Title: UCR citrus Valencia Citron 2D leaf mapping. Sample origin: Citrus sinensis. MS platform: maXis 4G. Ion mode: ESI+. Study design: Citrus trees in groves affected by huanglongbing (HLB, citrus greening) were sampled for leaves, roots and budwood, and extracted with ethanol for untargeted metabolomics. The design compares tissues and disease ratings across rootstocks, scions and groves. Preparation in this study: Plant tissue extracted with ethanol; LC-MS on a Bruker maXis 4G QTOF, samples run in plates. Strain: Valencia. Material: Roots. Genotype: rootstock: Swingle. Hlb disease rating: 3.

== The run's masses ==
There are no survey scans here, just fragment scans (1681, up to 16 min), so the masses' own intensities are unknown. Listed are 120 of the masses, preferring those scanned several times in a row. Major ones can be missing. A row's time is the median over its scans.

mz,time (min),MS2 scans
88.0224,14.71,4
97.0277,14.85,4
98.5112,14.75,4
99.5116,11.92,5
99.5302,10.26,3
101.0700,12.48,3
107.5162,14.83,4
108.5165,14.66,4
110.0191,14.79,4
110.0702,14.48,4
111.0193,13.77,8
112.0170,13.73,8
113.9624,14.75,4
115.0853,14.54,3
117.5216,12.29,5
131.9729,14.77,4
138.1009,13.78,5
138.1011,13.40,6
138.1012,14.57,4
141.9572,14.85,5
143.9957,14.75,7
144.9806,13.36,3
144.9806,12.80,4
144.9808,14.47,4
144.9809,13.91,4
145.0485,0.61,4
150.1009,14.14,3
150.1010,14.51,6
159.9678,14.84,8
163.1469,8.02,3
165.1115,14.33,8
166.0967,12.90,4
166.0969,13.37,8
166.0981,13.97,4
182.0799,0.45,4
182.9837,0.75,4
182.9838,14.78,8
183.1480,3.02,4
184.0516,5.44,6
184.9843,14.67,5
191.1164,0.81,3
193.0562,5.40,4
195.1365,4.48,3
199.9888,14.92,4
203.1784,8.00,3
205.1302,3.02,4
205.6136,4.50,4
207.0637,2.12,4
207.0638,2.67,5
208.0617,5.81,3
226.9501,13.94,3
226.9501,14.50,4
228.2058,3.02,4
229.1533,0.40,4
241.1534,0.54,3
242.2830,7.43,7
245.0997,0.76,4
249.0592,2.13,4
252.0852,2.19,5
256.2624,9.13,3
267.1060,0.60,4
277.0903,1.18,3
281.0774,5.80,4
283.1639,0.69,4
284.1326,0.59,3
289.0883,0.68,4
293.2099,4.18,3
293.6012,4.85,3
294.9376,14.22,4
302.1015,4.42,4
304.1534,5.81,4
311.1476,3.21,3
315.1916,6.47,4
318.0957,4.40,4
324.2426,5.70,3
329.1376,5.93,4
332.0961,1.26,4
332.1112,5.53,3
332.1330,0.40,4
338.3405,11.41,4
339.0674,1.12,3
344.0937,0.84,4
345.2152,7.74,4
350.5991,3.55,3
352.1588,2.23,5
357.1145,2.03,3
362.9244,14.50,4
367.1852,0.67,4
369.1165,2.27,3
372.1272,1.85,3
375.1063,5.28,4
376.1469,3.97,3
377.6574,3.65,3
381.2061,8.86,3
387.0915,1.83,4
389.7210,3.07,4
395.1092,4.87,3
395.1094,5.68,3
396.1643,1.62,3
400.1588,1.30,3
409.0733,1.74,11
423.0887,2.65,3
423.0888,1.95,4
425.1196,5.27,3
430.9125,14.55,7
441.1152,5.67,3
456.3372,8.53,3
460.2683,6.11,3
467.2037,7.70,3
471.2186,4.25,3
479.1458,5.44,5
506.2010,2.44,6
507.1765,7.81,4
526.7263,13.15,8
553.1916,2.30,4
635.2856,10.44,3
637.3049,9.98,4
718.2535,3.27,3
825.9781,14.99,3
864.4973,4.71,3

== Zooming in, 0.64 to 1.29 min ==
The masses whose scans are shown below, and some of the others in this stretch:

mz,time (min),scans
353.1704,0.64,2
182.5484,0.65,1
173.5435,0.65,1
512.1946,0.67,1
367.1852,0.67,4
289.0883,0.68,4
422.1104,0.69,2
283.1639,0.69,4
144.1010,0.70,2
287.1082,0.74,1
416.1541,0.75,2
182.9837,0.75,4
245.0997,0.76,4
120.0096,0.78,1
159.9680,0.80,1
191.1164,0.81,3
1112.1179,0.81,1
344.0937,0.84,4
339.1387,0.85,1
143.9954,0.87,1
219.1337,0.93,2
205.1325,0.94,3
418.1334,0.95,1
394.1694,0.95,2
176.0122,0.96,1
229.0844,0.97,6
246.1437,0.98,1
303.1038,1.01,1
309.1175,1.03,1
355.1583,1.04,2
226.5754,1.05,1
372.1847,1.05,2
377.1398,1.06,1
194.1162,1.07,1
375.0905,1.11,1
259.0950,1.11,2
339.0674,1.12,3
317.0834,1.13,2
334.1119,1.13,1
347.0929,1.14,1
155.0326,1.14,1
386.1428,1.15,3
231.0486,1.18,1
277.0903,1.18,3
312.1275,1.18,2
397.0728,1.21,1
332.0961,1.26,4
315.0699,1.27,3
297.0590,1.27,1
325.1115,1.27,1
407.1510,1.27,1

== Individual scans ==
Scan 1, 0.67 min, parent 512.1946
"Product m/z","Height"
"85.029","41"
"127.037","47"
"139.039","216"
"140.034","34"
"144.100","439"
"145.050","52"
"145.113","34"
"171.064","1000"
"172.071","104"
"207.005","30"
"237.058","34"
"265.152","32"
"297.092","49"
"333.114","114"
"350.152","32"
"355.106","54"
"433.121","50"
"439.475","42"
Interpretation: Composition C20H34NO14+; not identified further. This scan alone may not settle the call. Estimated probability 0.93.

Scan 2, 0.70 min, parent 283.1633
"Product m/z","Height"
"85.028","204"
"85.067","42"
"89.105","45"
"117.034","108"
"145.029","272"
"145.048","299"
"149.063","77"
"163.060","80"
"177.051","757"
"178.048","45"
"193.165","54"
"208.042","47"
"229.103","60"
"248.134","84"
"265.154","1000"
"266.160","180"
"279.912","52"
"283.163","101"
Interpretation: Likely formula C14H22N2O4 ([M+H]+, ion C14H23N2O4+). This scan alone may not settle the call. Estimated probability 0.83.
Candidates for C14H22N2O4 [M+H]+, with the chance of each:
COc1cc(C(O)CC(=O)NCCCCN)ccc1O (in silico), p=15%
something else, p=85%

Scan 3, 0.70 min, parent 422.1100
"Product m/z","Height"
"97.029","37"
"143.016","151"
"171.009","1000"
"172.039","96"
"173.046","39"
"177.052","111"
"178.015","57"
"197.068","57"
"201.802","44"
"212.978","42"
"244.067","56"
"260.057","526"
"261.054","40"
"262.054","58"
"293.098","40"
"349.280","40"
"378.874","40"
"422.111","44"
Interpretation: Precursor loses C6H10O5 to 260.057. Assigned ions: 262.054 C9H12NO8+, 172.039 C10H6NO2+, 171.009 C7H7O3S+, 143.016 C6H7O2S+. Likely formula C16H23NO10S ([M+H]+, ion C16H24NO10S+). Estimated probability 0.90.

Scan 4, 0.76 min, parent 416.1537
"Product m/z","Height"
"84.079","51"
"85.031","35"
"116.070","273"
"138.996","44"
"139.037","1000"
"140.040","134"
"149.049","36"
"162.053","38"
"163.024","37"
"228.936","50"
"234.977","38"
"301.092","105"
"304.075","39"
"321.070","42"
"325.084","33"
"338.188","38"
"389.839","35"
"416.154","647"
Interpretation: Fragments: 139.037 C7H7O3+, 116.070 C5H10NO2+, 84.079 C5H10N+. Likely formula C18H25NO10 ([M+H]+, ion C18H26NO10+). Estimated probability 0.83. Class: Carboxylic acids and derivatives.

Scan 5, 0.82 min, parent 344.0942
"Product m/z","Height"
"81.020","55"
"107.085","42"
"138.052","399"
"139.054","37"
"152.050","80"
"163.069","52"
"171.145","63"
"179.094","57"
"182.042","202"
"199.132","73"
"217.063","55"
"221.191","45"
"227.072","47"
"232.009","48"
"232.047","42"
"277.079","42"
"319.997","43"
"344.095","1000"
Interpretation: Precursor loses C6H10O5 to 182.042. Low-mass fragments fit 107.085 C8H11+. No confident formula. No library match.

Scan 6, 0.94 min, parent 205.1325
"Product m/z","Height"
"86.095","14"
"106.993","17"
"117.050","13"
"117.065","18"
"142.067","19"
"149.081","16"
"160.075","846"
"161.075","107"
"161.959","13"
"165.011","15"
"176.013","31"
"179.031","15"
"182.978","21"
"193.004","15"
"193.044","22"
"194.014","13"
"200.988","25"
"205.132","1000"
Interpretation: Likely formula C12H16N2O ([M+H]+, ion C12H17N2O+). Estimated probability 0.91. Class: Indoles and derivatives.

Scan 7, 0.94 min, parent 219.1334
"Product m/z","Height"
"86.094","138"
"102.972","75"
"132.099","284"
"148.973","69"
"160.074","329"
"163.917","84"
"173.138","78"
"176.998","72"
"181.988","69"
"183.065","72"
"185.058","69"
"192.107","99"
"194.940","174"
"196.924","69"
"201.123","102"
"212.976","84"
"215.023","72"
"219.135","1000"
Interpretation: Precursor loses H2O to 201.123. Low-mass fragments fit 86.094 C5H12N+. Commonly read as 86.094 (leucine or isoleucine immonium), though other structures fit. No confident formula. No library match.

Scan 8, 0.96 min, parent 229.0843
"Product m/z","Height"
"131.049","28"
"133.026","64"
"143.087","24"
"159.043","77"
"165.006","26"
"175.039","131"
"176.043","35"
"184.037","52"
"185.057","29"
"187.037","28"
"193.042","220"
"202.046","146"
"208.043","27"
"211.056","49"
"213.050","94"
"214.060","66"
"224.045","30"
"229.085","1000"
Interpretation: Precursor loses C3H6 to 187.037. Composition C14H13O3+; not identified further. This scan alone may not settle the call.

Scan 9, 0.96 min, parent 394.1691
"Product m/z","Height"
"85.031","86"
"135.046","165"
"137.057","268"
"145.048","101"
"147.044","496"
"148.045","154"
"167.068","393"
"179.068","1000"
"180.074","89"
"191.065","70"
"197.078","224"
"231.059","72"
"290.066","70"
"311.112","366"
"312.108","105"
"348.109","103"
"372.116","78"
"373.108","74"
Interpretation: Composition C14H29NNaO10+; not identified further. Another ion of the same compound would help confirm this. Estimated probability 0.95.

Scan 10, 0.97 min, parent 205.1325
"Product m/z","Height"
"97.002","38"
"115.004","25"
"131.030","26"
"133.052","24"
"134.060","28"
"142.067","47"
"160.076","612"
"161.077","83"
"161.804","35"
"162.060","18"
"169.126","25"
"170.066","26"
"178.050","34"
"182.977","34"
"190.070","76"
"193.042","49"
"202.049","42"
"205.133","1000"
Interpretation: Likely formula C12H16N2O ([M+H]+, ion C12H17N2O+). Estimated probability 0.76. Class: Indoles and derivatives.

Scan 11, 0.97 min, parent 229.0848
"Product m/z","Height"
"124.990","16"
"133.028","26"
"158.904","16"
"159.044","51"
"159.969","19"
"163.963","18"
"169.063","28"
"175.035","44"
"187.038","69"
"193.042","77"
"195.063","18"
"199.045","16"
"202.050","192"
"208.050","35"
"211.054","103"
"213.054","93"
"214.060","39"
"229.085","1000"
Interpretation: Precursor loses C3H6 to 187.038, C2H4O2 to 169.063. Composition C14H13O3+; not identified further. This scan alone may not settle the call.

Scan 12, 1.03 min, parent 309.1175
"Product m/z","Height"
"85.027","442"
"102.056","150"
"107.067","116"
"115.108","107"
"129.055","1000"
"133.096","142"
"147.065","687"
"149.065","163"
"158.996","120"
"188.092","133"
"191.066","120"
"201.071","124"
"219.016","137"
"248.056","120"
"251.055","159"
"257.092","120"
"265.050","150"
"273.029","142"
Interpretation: Precursor loses C6H10O5 to 147.065, C6H12O6 to 129.055. Peaks explained: 147.065 C6H11O4+, 129.055 C6H9O3+, 85.027 C4H5O2+. Best ion formula, uncertain: C12H21O9+.

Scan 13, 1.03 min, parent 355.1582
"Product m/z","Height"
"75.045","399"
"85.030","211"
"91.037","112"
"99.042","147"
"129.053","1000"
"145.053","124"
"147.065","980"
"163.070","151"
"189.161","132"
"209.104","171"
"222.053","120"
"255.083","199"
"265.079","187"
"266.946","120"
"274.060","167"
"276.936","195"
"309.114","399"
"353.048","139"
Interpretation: Precursor loses C2H6O to 309.114. Likely formula C14H26O10 ([M+H]+, ion C14H27O10+). This scan alone may not settle the call. Estimated probability 0.90.
Candidates for C14H26O10 [M+H]+, with the chance of each:
Ethyl rutinoside, CCOC1OC(COC2OC(C)C(O)C(O)C2O)C(O)C(O)C1O, p=13%
CCOC1OC(CO)C(OC2OC(C)C(O)C(O)C2O)C(O)C1O (in silico), p=6%
something else, p=81%

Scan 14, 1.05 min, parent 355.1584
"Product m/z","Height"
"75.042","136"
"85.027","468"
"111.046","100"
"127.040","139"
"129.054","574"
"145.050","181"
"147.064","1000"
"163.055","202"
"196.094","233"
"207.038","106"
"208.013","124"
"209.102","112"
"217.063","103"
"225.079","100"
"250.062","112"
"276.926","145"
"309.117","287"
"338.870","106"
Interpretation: Likely formula C14H26O10 ([M+H]+, ion C14H27O10+). This scan alone may not settle the call. Estimated probability 0.73.
Candidates for C14H26O10 [M+H]+, with the chance of each:
Ethyl rutinoside, CCOC1OC(COC2OC(C)C(O)C(O)C2O)C(O)C(O)C1O, p=27%
CCOC1OC(CO)C(O)CC1OC1OC(CO)C(O)C(O)C1O, p=3%
something else, p=70%

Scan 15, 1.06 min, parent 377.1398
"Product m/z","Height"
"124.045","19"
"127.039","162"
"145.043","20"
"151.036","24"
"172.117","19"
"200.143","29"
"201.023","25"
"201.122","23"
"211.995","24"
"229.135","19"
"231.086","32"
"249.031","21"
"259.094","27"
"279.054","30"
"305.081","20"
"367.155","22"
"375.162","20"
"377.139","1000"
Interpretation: Comes out with scan 13, and together they fit one molecule, C14H26O10, as [M+H]+ there and [M+Na]+ here. So this ion is probably C14H26NaO10+.

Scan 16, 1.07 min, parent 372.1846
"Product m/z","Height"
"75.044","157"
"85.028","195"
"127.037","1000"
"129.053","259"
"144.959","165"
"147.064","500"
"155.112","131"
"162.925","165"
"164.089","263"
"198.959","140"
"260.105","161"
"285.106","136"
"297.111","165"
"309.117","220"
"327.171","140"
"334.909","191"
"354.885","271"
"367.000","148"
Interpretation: Composition C14H30NO10+; not identified further. This scan alone may not settle the call.

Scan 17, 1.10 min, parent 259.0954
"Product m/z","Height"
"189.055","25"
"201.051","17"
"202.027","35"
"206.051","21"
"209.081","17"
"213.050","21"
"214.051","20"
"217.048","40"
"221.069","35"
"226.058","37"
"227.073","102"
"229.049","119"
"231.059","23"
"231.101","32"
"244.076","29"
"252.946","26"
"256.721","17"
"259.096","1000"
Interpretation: Precursor loses CO to 231.101, C3H6 to 217.048. Fragments: 231.101 C14H15O3+, 229.049 C13H9O4+, 217.048 C12H9O4+. Best ion formula, uncertain: C15H15O4+.

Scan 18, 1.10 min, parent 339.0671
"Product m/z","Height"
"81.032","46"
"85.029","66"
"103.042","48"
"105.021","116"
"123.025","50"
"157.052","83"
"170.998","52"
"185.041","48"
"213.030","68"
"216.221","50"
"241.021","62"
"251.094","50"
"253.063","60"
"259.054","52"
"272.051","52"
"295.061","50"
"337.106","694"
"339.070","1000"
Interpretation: Best ion formula, uncertain: C13H16NaO9+. Another ion of the same compound would help confirm this.

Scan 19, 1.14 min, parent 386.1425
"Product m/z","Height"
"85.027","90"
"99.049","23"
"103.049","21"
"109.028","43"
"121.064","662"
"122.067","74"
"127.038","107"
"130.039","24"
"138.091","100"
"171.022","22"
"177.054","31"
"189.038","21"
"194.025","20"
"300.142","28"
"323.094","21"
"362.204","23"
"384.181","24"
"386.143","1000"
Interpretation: Fragments: 138.091 C8H12NO+, 127.038 C6H7O3+, 121.064 C8H9O+. Likely formula C17H23NO9 ([M+H]+, ion C17H24NO9+). Estimated probability 0.90.
Candidates for C17H23NO9 [M+H]+, with the chance of each:
NCCc1ccc(OC2OC(COC(=O)CC(=O)O)C(O)C(O)C2O)cc1 (in silico), p=20%
something else, p=80%

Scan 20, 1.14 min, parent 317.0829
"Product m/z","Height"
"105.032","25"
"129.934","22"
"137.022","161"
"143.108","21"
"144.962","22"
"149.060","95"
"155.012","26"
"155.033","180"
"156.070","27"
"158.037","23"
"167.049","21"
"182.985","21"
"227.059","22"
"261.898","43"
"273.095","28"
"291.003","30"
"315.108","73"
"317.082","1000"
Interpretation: Likely formula C11H18O9 ([M+Na]+, ion C11H18NaO9+). Another ion of the same compound would help confirm this. Estimated probability 0.77.

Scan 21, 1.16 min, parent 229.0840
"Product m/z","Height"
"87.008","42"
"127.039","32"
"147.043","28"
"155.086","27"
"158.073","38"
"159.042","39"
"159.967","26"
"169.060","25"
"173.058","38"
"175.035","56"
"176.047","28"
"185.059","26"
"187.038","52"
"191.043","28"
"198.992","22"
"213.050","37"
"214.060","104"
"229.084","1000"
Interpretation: Likely formula C14H12O3 ([M+H]+, ion C14H13O3+). This scan alone may not settle the call. Estimated probability 0.79.
Candidates for C14H12O3 [M+H]+, with the chance of each:
Seselin, CC1(C)C=Cc2c(ccc3ccc(=O)oc23)O1, p=14%
Xanthyletin, CC1(C)C=Cc2cc3ccc(=O)oc3cc2O1, p=8%
something else, p=78%

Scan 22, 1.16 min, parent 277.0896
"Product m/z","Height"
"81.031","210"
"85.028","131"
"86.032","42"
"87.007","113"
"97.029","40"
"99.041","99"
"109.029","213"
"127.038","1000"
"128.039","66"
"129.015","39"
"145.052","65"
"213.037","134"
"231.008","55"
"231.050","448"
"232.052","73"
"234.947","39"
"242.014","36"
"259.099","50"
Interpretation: Fragment formulas: 231.050 C9H11O7+, 127.038 C6H7O3+. Composition C11H17O8+; not identified further. Estimated probability 0.98.

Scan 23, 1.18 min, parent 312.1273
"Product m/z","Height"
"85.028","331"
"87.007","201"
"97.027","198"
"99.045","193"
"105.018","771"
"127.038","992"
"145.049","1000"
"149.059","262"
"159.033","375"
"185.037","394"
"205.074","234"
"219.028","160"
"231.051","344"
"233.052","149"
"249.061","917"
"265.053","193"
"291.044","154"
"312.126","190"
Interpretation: Appears at about the same time as scan 20, and together they fit one molecule, C11H18O9, as [M+Na]+ there and [M+NH4]+ here. That would make the ion C11H22NO9+.
Candidates for C11H18O9 [M+NH4]+, with the chance of each:
CCOC1OC(COC(=O)CC(=O)O)C(O)C(O)C1O (in silico), p=14%
something else, p=86%

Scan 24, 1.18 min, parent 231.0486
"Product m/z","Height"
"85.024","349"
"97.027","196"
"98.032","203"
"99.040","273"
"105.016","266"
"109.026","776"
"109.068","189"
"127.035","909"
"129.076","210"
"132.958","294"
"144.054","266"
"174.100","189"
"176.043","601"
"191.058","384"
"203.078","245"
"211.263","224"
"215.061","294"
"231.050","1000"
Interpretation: Best ion formula, uncertain: C9H11O7+. This scan alone may not settle the call.

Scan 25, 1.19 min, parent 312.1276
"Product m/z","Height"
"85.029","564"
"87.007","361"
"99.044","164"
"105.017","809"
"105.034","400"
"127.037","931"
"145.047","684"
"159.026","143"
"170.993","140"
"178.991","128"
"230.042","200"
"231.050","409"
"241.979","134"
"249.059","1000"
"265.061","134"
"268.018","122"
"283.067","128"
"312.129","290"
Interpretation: Elutes with scan 20, and the two masses fit one molecule, C11H18O9, as [M+Na]+ there and [M+NH4]+ here. That would make the ion C11H22NO9+.
Candidates for C11H18O9 [M+NH4]+, with the chance of each:
CCOC1OC(COC(=O)CC(=O)O)C(O)C(O)C1O (in silico), p=14%
something else, p=86%

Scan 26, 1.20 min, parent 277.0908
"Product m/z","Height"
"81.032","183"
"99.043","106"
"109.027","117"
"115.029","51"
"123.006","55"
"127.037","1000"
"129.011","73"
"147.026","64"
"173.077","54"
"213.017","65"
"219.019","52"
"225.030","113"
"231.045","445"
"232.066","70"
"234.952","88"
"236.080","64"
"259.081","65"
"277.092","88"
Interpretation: Composition C11H17O8+; not identified further. This scan alone may not settle the call. Estimated probability 0.96.

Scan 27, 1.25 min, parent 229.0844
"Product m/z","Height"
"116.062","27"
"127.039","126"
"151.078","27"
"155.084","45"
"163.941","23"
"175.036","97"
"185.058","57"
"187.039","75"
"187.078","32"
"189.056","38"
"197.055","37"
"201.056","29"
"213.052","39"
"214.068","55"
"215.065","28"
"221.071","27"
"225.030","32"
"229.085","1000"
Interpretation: Precursor loses C2H2O3 to 155.084. Composition C14H13O3+; not identified further. This scan alone may not settle the call.

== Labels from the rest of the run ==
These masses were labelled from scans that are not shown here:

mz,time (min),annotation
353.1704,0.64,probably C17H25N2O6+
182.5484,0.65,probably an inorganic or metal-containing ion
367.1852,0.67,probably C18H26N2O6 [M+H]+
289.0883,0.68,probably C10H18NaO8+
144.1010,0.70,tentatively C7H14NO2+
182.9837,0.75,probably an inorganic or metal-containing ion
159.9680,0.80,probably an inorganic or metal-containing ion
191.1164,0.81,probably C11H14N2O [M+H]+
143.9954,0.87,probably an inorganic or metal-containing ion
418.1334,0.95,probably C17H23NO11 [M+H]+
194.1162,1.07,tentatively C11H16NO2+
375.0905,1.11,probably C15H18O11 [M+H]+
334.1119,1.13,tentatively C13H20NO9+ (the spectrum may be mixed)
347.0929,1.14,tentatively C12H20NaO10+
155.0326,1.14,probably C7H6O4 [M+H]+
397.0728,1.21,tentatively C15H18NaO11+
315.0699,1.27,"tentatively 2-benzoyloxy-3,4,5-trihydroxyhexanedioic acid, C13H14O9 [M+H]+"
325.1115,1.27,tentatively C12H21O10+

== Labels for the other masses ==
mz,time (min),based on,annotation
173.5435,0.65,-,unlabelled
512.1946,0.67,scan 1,probably C20H34NO14+
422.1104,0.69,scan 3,probably C16H23NO10S [M+H]+
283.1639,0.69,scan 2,probably C14H22N2O4 [M+H]+
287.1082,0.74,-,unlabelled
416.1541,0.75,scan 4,probably C18H25NO10 [M+H]+
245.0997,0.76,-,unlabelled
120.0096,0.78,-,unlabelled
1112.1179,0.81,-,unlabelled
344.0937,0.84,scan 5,unlabelled
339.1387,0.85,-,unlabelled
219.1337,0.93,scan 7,unlabelled
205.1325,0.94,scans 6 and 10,probably C12H16N2O [M+H]+
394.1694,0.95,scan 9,probably C14H29NNaO10+
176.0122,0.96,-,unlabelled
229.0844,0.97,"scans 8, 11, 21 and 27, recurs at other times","probably C14H12O3 [M+H]+ (perhaps background, or a peak's tail)"
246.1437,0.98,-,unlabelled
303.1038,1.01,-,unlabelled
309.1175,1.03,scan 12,tentatively C12H21O9+
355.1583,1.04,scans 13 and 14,probably C14H26O10 [M+H]+
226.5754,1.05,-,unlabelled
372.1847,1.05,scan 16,probably C14H30NO10+
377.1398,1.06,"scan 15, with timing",probably [M+Na]+ of the molecule that gives 355.1583 (C14H26O10)
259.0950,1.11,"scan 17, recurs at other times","tentatively C15H15O4+ (perhaps background, or a peak's tail)"
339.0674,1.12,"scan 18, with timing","tentatively C13H16NaO9+, though it may just be [M+2Na-H]+ of the molecule that gives 312.1275 (C11H18O9)"
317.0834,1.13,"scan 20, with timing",probably [M+Na]+ of the molecule that gives 312.1275 (C11H18O9)
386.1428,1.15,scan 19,probably C17H23NO9 [M+H]+
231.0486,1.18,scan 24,tentatively C9H11O7+
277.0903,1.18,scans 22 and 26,C11H17O8+
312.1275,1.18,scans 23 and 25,probably C11H18O9 [M+NH4]+
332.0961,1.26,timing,probably [M+NH4]+ of the molecule that gives 315.0699 (C13H14O9)
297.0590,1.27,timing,probably [M+H-H2O]+ of the molecule that gives 315.0699 (C13H14O9)
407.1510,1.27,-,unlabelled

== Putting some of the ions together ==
- At 1.04 min, 2 masses probably come from one molecule, C14H26O10: 355.1583 [M+H]+ and 377.1398 [M+Na]+.
- At 1.18 min, 2 masses probably come from one molecule, C11H18O9: 312.1275 [M+NH4]+ and 317.0834 [M+Na]+.
- At 1.27 min, 3 masses probably come from one molecule, tentatively 2-benzoyloxy-3,4,5-trihydroxyhexanedioic acid (C13H14O9): 315.0699 [M+H]+, 332.0961 [M+NH4]+ and 297.0590 [M+H-H2O]+.